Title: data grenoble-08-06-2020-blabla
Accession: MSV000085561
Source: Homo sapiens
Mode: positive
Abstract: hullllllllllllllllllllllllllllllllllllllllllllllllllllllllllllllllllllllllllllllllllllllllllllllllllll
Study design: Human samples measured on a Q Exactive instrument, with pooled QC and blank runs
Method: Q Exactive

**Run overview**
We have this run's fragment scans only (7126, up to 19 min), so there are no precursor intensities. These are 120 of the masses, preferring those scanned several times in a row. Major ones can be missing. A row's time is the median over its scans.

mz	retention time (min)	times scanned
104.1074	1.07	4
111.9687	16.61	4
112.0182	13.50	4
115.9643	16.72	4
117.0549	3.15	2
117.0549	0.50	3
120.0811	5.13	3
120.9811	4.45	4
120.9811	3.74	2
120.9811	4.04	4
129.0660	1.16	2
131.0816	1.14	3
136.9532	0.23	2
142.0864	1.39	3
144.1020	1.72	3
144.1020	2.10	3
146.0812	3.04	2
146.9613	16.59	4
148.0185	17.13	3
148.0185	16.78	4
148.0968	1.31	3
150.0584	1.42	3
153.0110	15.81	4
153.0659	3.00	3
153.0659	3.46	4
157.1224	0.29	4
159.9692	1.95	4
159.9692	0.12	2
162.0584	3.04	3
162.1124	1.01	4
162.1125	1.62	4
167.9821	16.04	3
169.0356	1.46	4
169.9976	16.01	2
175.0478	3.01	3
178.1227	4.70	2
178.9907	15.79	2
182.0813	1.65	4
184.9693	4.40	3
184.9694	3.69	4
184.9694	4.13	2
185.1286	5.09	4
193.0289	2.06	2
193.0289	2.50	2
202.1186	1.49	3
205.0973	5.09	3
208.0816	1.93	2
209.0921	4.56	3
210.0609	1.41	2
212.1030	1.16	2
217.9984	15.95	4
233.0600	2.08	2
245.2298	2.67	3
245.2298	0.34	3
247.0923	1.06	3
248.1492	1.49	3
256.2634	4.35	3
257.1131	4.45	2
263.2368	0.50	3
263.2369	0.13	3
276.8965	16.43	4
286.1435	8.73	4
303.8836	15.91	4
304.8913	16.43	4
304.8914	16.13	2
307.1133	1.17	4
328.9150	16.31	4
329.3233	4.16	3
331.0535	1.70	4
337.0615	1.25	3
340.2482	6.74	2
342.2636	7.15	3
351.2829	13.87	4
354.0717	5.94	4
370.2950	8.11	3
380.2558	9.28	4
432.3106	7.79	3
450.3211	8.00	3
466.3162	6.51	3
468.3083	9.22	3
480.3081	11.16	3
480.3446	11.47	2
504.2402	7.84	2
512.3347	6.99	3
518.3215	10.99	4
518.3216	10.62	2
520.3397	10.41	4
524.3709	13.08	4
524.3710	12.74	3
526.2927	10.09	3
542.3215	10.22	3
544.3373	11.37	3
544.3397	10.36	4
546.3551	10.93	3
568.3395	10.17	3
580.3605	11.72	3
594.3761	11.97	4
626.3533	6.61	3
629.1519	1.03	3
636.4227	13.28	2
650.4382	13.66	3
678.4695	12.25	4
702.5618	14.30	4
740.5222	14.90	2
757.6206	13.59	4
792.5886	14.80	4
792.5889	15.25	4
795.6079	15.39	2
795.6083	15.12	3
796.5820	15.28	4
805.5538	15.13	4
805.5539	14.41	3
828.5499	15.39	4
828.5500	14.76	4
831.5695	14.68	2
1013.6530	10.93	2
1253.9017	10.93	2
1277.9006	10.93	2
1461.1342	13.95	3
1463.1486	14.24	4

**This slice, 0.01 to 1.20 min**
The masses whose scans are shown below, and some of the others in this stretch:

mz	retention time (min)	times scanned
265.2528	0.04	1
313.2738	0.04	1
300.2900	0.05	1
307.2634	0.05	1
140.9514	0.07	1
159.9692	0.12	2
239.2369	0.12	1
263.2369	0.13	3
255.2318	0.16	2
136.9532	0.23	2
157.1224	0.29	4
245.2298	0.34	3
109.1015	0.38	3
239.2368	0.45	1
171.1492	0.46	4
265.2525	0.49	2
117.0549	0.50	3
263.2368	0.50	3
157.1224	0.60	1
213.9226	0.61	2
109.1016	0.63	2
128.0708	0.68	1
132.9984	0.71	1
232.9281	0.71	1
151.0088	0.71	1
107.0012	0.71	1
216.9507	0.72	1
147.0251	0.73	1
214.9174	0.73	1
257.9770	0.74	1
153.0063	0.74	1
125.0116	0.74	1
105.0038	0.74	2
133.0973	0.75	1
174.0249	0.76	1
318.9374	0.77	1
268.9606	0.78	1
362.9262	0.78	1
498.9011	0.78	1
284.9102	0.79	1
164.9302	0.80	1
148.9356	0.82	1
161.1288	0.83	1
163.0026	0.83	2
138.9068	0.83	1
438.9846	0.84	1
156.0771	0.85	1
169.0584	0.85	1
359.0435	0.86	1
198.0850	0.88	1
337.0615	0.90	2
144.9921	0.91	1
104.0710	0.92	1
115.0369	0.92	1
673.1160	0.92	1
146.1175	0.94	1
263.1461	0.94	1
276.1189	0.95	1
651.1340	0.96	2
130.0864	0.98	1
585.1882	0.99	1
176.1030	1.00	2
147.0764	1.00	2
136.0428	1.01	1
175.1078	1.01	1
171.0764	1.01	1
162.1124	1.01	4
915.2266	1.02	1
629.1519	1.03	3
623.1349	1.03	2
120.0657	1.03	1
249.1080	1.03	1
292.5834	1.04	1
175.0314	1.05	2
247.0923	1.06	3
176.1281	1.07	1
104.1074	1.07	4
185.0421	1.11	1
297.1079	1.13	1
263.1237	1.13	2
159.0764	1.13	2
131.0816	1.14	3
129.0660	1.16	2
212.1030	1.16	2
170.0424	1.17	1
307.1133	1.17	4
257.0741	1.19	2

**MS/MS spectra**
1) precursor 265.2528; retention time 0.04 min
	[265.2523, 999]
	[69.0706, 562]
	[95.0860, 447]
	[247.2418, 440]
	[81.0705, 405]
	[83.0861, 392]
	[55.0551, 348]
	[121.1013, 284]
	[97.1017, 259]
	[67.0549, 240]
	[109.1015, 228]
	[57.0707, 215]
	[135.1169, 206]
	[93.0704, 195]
C18H33O+; most likely C18H34O2 as [M+H-H2O]+. No structure assigned. Class: Fatty Acyls.
Peaks: 55.0551 C4H7+ | 57.0707 C4H9+ | 67.0549 C5H7+ | 69.0706 C5H9+ | 81.0705 C6H9+ | 83.0861 C6H11+ | 93.0704 C7H9+ | 95.0860 C7H11+ | 97.1017 C7H13+ | 109.1015 C8H13+ | 121.1013 C9H13+ | 135.1169 C10H15+ | 265.2523 precursor

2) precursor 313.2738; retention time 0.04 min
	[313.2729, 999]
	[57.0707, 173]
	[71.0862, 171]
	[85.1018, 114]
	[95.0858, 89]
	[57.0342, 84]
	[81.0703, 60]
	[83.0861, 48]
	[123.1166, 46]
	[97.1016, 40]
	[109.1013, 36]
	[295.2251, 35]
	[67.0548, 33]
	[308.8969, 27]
Composition C19H37O3+; not identified further. Class: Glycerolipids.
Peaks: 57.0342 C3H5O+ | 57.0707 C4H9+ | 67.0548 C5H7+ | 71.0862 C5H11+ | 81.0703 C6H9+ | 83.0861 C6H11+ | 85.1018 C6H13+ | 95.0858 C7H11+ | 97.1016 C7H13+ | 109.1013 C8H13+ | 123.1166 C9H15+ | 313.2729 precursor

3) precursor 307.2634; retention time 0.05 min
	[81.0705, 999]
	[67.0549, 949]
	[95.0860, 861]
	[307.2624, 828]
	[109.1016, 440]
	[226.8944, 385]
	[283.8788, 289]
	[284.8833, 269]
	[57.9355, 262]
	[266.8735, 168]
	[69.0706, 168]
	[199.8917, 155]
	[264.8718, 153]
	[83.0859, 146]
Composition C20H35O2+; not identified further.
Peaks: 67.0549 C5H7+ | 69.0706 C5H9+ | 81.0705 C6H9+ | 83.0859 C6H11+ | 95.0860 C7H11+ | 109.1016 C8H13+ | 307.2624 precursor

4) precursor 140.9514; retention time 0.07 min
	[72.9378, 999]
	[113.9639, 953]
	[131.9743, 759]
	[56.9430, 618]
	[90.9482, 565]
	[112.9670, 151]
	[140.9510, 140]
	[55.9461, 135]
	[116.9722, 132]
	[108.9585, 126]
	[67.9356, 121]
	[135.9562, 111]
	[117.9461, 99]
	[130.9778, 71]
Reads as inorganic or metal-containing ion.

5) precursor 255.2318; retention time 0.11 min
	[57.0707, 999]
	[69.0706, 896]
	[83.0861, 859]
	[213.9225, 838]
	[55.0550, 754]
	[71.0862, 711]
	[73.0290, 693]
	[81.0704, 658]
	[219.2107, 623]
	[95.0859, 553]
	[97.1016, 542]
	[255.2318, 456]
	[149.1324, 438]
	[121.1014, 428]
Composition C16H31O2+; not identified further.
Peaks: 55.0550 C4H7+ | 57.0707 C4H9+ | 69.0706 C5H9+ | 71.0862 C5H11+ | 73.0290 C3H5O2+ | 81.0704 C6H9+ | 83.0861 C6H11+ | 95.0859 C7H11+ | 97.1016 C7H13+ | 121.1014 C9H13+ | 219.2107 C16H27+ (2 H2O lost) | 255.2318 precursor

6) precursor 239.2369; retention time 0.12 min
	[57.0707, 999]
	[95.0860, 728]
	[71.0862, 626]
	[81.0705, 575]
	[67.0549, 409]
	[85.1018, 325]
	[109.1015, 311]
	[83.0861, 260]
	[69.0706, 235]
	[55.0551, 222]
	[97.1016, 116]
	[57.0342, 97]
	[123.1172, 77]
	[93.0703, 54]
Composition C16H31O+; not identified further. Class: Fatty Acyls.
Peaks: 55.0551 C4H7+ | 57.0342 C3H5O+ | 57.0707 C4H9+ | 67.0549 C5H7+ | 69.0706 C5H9+ | 71.0862 C5H11+ | 81.0705 C6H9+ | 83.0861 C6H11+ | 85.1018 C6H13+ | 93.0703 C7H9+ | 95.0860 C7H11+ | 97.1016 C7H13+ | 109.1015 C8H13+ | 123.1172 C9H15+

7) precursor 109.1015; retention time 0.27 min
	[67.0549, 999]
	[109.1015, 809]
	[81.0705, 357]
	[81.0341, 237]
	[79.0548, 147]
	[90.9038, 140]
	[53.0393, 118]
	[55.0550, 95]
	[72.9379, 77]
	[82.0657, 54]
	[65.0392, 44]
Composition C8H13+; not identified further.
Peaks: 53.0393 C4H5+ (C4H8 lost) | 55.0550 C4H7+ (C4H6 lost) | 65.0392 C5H5+ (C3H8 lost) | 67.0549 C5H7+ (C3H6 lost) | 79.0548 C6H7+ (C2H6 lost) | 81.0705 C6H9+ (C2H4 lost) | 109.1015 precursor

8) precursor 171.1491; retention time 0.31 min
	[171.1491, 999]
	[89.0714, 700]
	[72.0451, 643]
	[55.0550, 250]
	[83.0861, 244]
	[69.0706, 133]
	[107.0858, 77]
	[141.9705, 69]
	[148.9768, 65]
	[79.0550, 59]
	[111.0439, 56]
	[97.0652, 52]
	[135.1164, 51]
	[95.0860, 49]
C9H19N2O+; most likely C9H18N2O as [M+H]+. No structure assigned.
Peaks: 55.0550 C4H7+ | 69.0706 C5H9+ | 72.0451 C3H6NO+ (C6H13N lost) | 79.0550 C6H7+ | 83.0861 C6H11+ (C3H8N2O lost) | 89.0714 C3H9N2O+ (C6H10 lost) | 95.0860 C7H11+ (C2H8N2O lost) | 97.0652 C6H9O+ (C3H10N2 lost) | 107.0858 C8H11+ | 171.1491 precursor
Structure candidates for C9H18N2O [M+H]+, most likely first: 0.33 3-Cyclohexyl-1,1-dimethylurea, CN(C)C(=O)NC1CCCCC1 | 0.67 not listed

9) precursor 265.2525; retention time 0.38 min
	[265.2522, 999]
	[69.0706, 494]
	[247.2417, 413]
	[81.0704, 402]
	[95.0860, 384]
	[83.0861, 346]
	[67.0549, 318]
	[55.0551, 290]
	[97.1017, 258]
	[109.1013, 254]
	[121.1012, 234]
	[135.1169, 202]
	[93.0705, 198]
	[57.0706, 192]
Composition C18H33O+; not identified further. Class: Fatty Acyls.
Peaks: 55.0551 C4H7+ | 57.0706 C4H9+ | 67.0549 C5H7+ | 69.0706 C5H9+ | 81.0704 C6H9+ | 83.0861 C6H11+ | 93.0705 C7H9+ | 95.0860 C7H11+ | 97.1017 C7H13+ | 109.1013 C8H13+ | 121.1012 C9H13+ | 135.1169 C10H15+ | 265.2522 precursor

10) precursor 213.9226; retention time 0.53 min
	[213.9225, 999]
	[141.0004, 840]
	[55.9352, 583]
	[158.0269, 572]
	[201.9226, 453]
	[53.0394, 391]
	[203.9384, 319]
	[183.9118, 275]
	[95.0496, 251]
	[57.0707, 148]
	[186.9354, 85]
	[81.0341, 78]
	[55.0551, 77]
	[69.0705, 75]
Reads as inorganic or metal-containing ion. A better scan would help confirm this.

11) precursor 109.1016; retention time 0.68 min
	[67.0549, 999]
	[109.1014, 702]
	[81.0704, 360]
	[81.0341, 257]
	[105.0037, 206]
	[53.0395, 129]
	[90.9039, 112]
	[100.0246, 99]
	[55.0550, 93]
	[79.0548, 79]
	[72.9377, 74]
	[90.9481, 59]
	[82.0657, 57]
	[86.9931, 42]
Composition C8H13+; not identified further. May be an in-source fragment.
Peaks: 53.0395 C4H5+ (C4H8 lost) | 55.0550 C4H7+ (C4H6 lost) | 67.0549 C5H7+ (C3H6 lost) | 79.0548 C6H7+ (C2H6 lost) | 81.0704 C6H9+ (C2H4 lost) | 109.1014 precursor

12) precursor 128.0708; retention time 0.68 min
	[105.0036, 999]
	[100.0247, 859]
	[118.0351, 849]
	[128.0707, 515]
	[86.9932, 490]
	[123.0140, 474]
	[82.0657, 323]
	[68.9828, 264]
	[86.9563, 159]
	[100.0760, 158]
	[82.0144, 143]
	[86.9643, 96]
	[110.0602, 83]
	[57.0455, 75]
Ion formula probably C6H10NO2+. Much of the strong signal is not assigned to this ion.

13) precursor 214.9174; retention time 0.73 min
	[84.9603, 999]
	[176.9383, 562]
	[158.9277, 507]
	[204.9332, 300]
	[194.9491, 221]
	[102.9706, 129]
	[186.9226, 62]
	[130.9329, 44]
Reads as inorganic or metal-containing ion.

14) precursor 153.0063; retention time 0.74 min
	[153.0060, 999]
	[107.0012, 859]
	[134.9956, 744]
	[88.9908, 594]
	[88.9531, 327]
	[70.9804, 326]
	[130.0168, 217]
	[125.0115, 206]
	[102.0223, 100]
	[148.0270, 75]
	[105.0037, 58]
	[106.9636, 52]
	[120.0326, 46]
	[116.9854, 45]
Neutral losses: H2O to 134.9956, CO to 125.0115, CH2O2 to 107.0012, CH2O2 + H2O to 88.9908. Tentative formulas, best first: C3H6ClN2O3+ 0.18. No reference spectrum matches.

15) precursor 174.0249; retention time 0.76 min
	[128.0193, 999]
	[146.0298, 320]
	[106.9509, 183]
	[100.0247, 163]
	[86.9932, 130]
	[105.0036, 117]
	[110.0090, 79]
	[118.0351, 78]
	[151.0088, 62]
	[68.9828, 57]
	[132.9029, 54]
Reads as magnesium adduct ion (MgC4H8NO5+).

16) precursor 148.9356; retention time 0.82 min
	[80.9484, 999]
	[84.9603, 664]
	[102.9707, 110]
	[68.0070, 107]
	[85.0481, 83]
Reads as inorganic or metal-containing ion.

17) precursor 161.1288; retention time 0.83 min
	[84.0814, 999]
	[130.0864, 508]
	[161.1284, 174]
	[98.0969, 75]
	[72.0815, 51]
Putatively N-Methyllysine (C7H16N2O2, [M+H]+): CNCCCCC(N)C(=O)O. Class: Carboxylic acids and derivatives.
Peaks: 84.0814 C5H10N+ (C2H7NO2 lost) | 98.0969 C6H12N+ (CH5NO2 lost) | 130.0864 C6H12NO2+ (CH5N lost) | 161.1284 precursor

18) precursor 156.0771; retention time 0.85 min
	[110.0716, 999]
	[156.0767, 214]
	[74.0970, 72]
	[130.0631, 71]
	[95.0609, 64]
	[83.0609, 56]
Level 2: histidine | C6H9N3O2 | [M+H]+ | NC(Cc1cnc[nH]1)C(=O)O. Class: Organic acids and derivatives > Carboxylic acids and derivatives.
Peaks: 83.0609 C4H7N2+ (C2H3NO2 lost) | 95.0609 C5H7N2+ (CH3NO2 lost) | 110.0716 C5H8N3+ histidine immonium | 156.0767 precursor

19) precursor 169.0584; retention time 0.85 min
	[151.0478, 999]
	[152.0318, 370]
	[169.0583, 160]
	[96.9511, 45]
[M+Na]+ of C5H10N2O3: Glutamine, NC(=O)CCC(N)C(=O)O. Class: Carboxylic acids and derivatives.
Peaks: 151.0478 C5H8N2NaO2+ (H2O lost) | 152.0318 C5H7NNaO3+ (NH3 lost) | 169.0583 precursor
Structure candidates for C5H10N2O3 [M+Na]+, most likely first: 0.94 Glutamine, NC(=O)CCC(N)C(=O)O | 0.06 not listed

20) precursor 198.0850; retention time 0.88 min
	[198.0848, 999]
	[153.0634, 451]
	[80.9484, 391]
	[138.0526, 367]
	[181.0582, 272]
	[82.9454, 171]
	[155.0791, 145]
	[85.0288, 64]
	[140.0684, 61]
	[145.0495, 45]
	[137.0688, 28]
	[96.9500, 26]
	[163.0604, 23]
Tentatively Citrulline, NC(=O)NCCCC(N)C(=O)O (C6H13N3O3, [M+Na]+). Class: Carboxylic acids and derivatives.
Peaks: 85.0288 C4H5O2+ | 137.0688 C5H10N2NaO+ (CH3NO2 lost) | 138.0526 C5H9NNaO2+ (CH4N2O lost) | 140.0684 C5H11NNaO2+ (CH2N2O lost) | 153.0634 C5H10N2NaO2+ (CH3NO lost) | 155.0791 C5H12N2NaO2+ (HNCO lost) | 181.0582 C6H10N2NaO3+ (NH3 lost) | 198.0848 precursor
Structure candidates for C6H13N3O3 [M+Na]+, most likely first: 0.64 Citrulline, NC(=O)NCCCC(N)C(=O)O | 0.36 not listed

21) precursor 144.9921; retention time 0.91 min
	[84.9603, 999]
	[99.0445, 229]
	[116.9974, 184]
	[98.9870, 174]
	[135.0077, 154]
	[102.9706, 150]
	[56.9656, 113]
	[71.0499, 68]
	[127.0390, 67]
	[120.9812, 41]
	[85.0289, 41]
Reads as inorganic or metal-containing ion. A better scan would help confirm this.

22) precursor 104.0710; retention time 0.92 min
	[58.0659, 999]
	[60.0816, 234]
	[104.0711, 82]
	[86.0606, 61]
Tentatively 3-aminoisobutanoic acid, CC(CN)C(=O)O (C4H9NO2, [M+H]+).
Peaks: 58.0659 C3H8N+ (CH2O2 lost) | 60.0816 C3H10N+ (CO2 lost) | 86.0606 C4H8NO+ (H2O lost) | 104.0711 precursor
Structure candidates for C4H9NO2 [M+H]+, most likely first: 0.69 3-aminoisobutanoic acid, CC(CN)C(=O)O | 0.31 not listed

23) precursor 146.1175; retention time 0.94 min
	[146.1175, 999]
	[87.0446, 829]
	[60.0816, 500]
Composition C7H16NO2+; not identified further.
Peaks: 60.0816 C3H10N+ (C4H6O2 lost) | 87.0446 C4H7O2+ (C3H9N lost) | 146.1175 precursor

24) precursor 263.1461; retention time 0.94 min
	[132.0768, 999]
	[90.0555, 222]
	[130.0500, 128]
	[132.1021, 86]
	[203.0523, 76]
Composition C8H19N6O4+; not identified further. Class: Carboxylic acids and derivatives.
Peaks: 90.0555 C3H8NO2+ | 130.0500 C5H8NO3+ | 132.0768 C4H10N3O2+

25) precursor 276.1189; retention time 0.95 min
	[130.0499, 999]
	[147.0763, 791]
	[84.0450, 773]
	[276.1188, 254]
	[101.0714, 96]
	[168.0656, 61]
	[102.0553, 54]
Level 2: gamma-Glutamylglutamine | C10H17N3O6 | [M+H]+ | NC(=O)CCC(NC(=O)CCC(N)C(=O)O)C(=O)O The spectrum does not separate it from Glu-Gln (NC(=O)CCC(NC(=O)C(N)CCC(=O)O)C(=O)O). Belongs to Organic acids and derivatives > Carboxylic acids and derivatives.
Peaks: 84.0450 C4H6NO+ | 101.0714 C4H9N2O+ | 102.0553 C4H8NO2+ | 130.0499 C5H8NO3+ | 147.0763 C5H11N2O3+ | 168.0656 C8H10NO3+ | 276.1188 precursor

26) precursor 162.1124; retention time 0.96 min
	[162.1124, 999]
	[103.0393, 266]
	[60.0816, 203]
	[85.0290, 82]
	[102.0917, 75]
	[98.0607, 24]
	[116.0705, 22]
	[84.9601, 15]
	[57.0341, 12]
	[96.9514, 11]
Composition C7H16NO3+; not identified further.
Peaks: 57.0341 C3H5O+ | 60.0816 C3H10N+ | 85.0290 C4H5O2+ | 98.0607 C5H8NO+ | 102.0917 C5H12NO+ (C2H4O2 lost) | 103.0393 C4H7O3+ (C3H9N lost) | 116.0705 C5H10NO2+ (C2H6O lost) | 162.1124 precursor

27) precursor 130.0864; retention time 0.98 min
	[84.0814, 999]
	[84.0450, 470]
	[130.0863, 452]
Tentatively Pipecolic acid, O=C(O)C1CCCCN1 (C6H11NO2, [M+H]+). Class: Carboxylic acids and derivatives.
Peaks: 84.0450 C4H6NO+ (C2H6O lost) | 84.0814 C5H10N+ (CH2O2 lost) | 130.0863 precursor
Structure candidates for C6H11NO2 [M+H]+, most likely first: 0.70 Pipecolic acid, O=C(O)C1CCCCN1 | 0.30 not listed

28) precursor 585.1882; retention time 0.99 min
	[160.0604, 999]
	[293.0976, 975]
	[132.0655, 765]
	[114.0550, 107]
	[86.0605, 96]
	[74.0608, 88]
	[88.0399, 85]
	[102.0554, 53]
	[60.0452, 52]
Composition C20H33N4O16+; not identified further. Class: Carboxylic acids and derivatives.
Peaks: 60.0452 C2H6NO+ | 74.0608 C3H8NO+ | 86.0605 C4H8NO+ | 88.0399 C3H6NO2+ | 102.0554 C4H8NO2+ | 114.0550 C5H8NO2+ | 132.0655 C5H10NO3+ | 160.0604 C6H10NO4+

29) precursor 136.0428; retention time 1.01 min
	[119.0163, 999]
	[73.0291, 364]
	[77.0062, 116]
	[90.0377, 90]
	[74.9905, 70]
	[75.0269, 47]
Composition C4H10NO2S+; not identified further. Class: Carboxylic acids and derivatives.
Peaks: 73.0291 C3H5O2+ (CH5NS lost) | 74.9905 C2H3OS+ (C2H7NO lost) | 75.0269 C3H7S+ (CH3NO2 lost) | 77.0062 C2H5OS+ (C2H5NO lost) | 90.0377 C3H8NS+ (CH2O2 lost) | 119.0163 C4H7O2S+ (NH3 lost)

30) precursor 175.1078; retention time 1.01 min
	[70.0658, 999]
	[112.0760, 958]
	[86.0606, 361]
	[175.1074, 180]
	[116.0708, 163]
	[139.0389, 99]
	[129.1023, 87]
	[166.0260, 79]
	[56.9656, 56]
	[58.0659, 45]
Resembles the [M+H]+ spectrum of Citrulline (NC(=O)NCCCC(N)C(=O)O, m/z 176.1030); the precursor differs by +CH -N. 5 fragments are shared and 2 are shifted. That gives C7H14N2O3 ([M+H]+). The link is tentative.
Peaks: 70.0658 C4H8N+ | 86.0606 C4H8NO+ (C3H7NO2 lost) | 112.0760 C6H10NO+ (CH5NO2 lost) | 116.0708 C5H10NO2+ (C2H5NO lost) | 129.1023 C6H13N2O+ (CH2O2 lost) | 175.1074 precursor

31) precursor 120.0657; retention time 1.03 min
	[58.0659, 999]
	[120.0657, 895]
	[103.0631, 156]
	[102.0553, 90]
Composition C4H10NO3+; not identified further. Class: Carboxylic acids and derivatives.
Peaks: 58.0659 C3H8N+ (CH2O3 lost) | 102.0553 C4H8NO2+ (H2O lost) | 120.0657 precursor
Structure candidates for C4H9NO3 [M+H]+, most likely first: 0.07 2-hydroxy-N,N-dimethyl-2-oxoethanamine oxide, C[N+](C)([O-])CC(=O)O (in silico) | 0.04 2-[hydroxy(methyl)amino]propanoic acid, CC(C(=O)O)N(C)O (in silico) | 0.89 not listed

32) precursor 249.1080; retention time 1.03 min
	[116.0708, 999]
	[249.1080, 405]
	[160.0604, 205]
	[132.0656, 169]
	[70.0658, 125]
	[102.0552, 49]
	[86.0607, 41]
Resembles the [M+H]+ spectrum of EDTA (O=C(O)CN(CCN(CC(=O)O)CC(=O)O)CC(=O)O, m/z 293.0979); the precursor differs by -CO2. (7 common, 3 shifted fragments) That gives C9H16N2O6 ([M+H]+). The formula is firmer than the structure.
Peaks: 70.0658 C4H8N+ | 86.0607 C4H8NO+ | 102.0552 C4H8NO2+ | 116.0708 C5H10NO2+ | 132.0656 C5H10NO3+ | 160.0604 C6H10NO4+ (C3H7NO2 lost) | 249.1080 precursor

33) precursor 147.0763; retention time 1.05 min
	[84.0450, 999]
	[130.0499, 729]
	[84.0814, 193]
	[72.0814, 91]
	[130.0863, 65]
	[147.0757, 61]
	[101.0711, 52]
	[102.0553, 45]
Level 2: Glutamine | C5H10N2O3 | [M+H]+ | N=C(O)CCC(N)C(=O)O. (Organic acids and derivatives / Carboxylic acids and derivatives).
Peaks: 84.0450 C4H6NO+ (CH5NO2 lost) | 101.0711 C4H9N2O+ (CH2O2 lost) | 102.0553 C4H8NO2+ (CH3NO lost) | 130.0499 C5H8NO3+ (NH3 lost) | 147.0757 precursor

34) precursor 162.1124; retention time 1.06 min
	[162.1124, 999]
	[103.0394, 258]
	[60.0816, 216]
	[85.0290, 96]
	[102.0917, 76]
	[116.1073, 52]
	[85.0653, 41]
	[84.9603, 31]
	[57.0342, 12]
Composition C7H16NO3+; not identified further.
Peaks: 57.0342 C3H5O+ | 60.0816 C3H10N+ | 85.0290 C4H5O2+ | 85.0653 C5H9O+ (C2H7NO2 lost) | 102.0917 C5H12NO+ (C2H4O2 lost) | 103.0394 C4H7O3+ (C3H9N lost) | 116.1073 C6H14NO+ (CH2O2 lost) | 162.1124 precursor

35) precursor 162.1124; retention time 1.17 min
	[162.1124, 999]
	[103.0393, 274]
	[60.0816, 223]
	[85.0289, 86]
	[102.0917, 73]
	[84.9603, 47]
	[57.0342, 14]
Composition C7H16NO3+; not identified further. Class: Organonitrogen compounds.
Peaks: 57.0342 C3H5O+ | 60.0816 C3H10N+ | 85.0289 C4H5O2+ | 102.0917 C5H12NO+ (C2H4O2 lost) | 103.0393 C4H7O3+ (C3H9N lost) | 162.1124 precursor

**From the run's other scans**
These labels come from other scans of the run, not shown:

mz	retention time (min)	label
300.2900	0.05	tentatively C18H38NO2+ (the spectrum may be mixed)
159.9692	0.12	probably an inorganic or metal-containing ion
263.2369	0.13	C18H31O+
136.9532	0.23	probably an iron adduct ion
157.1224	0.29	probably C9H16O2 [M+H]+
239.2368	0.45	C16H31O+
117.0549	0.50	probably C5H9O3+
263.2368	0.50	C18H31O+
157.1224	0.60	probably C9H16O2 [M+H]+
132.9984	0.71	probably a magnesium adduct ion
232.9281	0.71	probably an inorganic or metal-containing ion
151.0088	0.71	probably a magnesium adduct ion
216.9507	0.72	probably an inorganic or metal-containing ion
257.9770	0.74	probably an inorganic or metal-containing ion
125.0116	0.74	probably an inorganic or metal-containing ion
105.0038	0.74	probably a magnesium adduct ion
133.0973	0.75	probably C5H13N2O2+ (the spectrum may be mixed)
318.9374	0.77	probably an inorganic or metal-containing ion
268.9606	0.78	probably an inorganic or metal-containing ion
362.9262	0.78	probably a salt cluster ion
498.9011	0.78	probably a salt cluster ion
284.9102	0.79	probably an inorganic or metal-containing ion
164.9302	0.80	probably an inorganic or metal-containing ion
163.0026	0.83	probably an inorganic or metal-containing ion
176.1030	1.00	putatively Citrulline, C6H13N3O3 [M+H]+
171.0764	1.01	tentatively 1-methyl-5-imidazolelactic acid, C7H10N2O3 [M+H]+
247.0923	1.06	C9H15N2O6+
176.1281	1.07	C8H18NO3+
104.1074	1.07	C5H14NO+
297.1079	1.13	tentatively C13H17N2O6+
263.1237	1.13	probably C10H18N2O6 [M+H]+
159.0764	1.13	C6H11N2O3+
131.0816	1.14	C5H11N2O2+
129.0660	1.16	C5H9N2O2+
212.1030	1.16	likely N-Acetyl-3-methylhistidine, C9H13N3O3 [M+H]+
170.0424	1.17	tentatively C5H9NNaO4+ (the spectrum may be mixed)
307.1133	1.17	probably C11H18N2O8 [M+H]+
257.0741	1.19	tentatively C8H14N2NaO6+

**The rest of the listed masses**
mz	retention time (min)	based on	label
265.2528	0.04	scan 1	probably C18H34O2 [M+H-H2O]+
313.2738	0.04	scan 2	C19H37O3+
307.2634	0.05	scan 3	C20H35O2+
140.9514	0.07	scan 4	probably an inorganic or metal-containing ion
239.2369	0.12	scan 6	C16H31O+
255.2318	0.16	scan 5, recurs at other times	C16H31O2+ (perhaps background, or a peak's tail)
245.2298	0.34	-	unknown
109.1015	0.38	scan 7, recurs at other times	C8H13+ (perhaps background, or a peak's tail)
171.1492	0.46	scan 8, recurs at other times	probably C9H18N2O [M+H]+ (perhaps background, or a peak's tail)
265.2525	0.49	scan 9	C18H33O+
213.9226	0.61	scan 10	probably an inorganic or metal-containing ion
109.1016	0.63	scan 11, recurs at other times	C8H13+ (perhaps background, or a peak's tail)
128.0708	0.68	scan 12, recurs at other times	tentatively C6H10NO2+ (the spectrum may be mixed) (perhaps background, or a peak's tail)
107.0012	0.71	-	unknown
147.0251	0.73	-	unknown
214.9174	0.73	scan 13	probably an inorganic or metal-containing ion
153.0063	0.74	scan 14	unknown
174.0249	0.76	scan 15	probably a magnesium adduct ion
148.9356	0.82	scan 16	probably an inorganic or metal-containing ion
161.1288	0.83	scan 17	putatively N-Methyllysine, C7H16N2O2 [M+H]+
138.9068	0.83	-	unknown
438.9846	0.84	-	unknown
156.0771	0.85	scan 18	putatively histidine, C6H9N3O2 [M+H]+
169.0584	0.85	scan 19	Glutamine, C5H10N2O3 [M+Na]+
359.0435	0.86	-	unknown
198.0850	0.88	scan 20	tentatively Citrulline, C6H13N3O3 [M+Na]+
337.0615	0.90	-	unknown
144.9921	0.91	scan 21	probably an inorganic or metal-containing ion
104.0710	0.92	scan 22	tentatively 3-aminoisobutanoic acid, C4H9NO2 [M+H]+
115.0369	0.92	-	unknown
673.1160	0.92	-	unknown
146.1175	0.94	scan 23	C7H16NO2+
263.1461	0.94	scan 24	C8H19N6O4+
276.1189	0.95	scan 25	putatively gamma-Glutamylglutamine or an isomer, C10H17N3O6 [M+H]+
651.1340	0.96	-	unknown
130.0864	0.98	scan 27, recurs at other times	tentatively Pipecolic acid, C6H11NO2 [M+H]+ (perhaps background, or a peak's tail)
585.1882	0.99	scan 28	C20H33N4O16+
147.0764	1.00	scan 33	putatively Glutamine, C5H10N2O3 [M+H]+
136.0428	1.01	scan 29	C4H10NO2S+
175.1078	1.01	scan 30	probably C7H14N2O3 [M+H]+
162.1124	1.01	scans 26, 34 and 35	C7H16NO3+
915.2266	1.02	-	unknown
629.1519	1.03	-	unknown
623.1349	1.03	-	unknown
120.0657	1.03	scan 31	C4H10NO3+
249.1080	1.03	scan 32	probably C9H16N2O6 [M+H]+
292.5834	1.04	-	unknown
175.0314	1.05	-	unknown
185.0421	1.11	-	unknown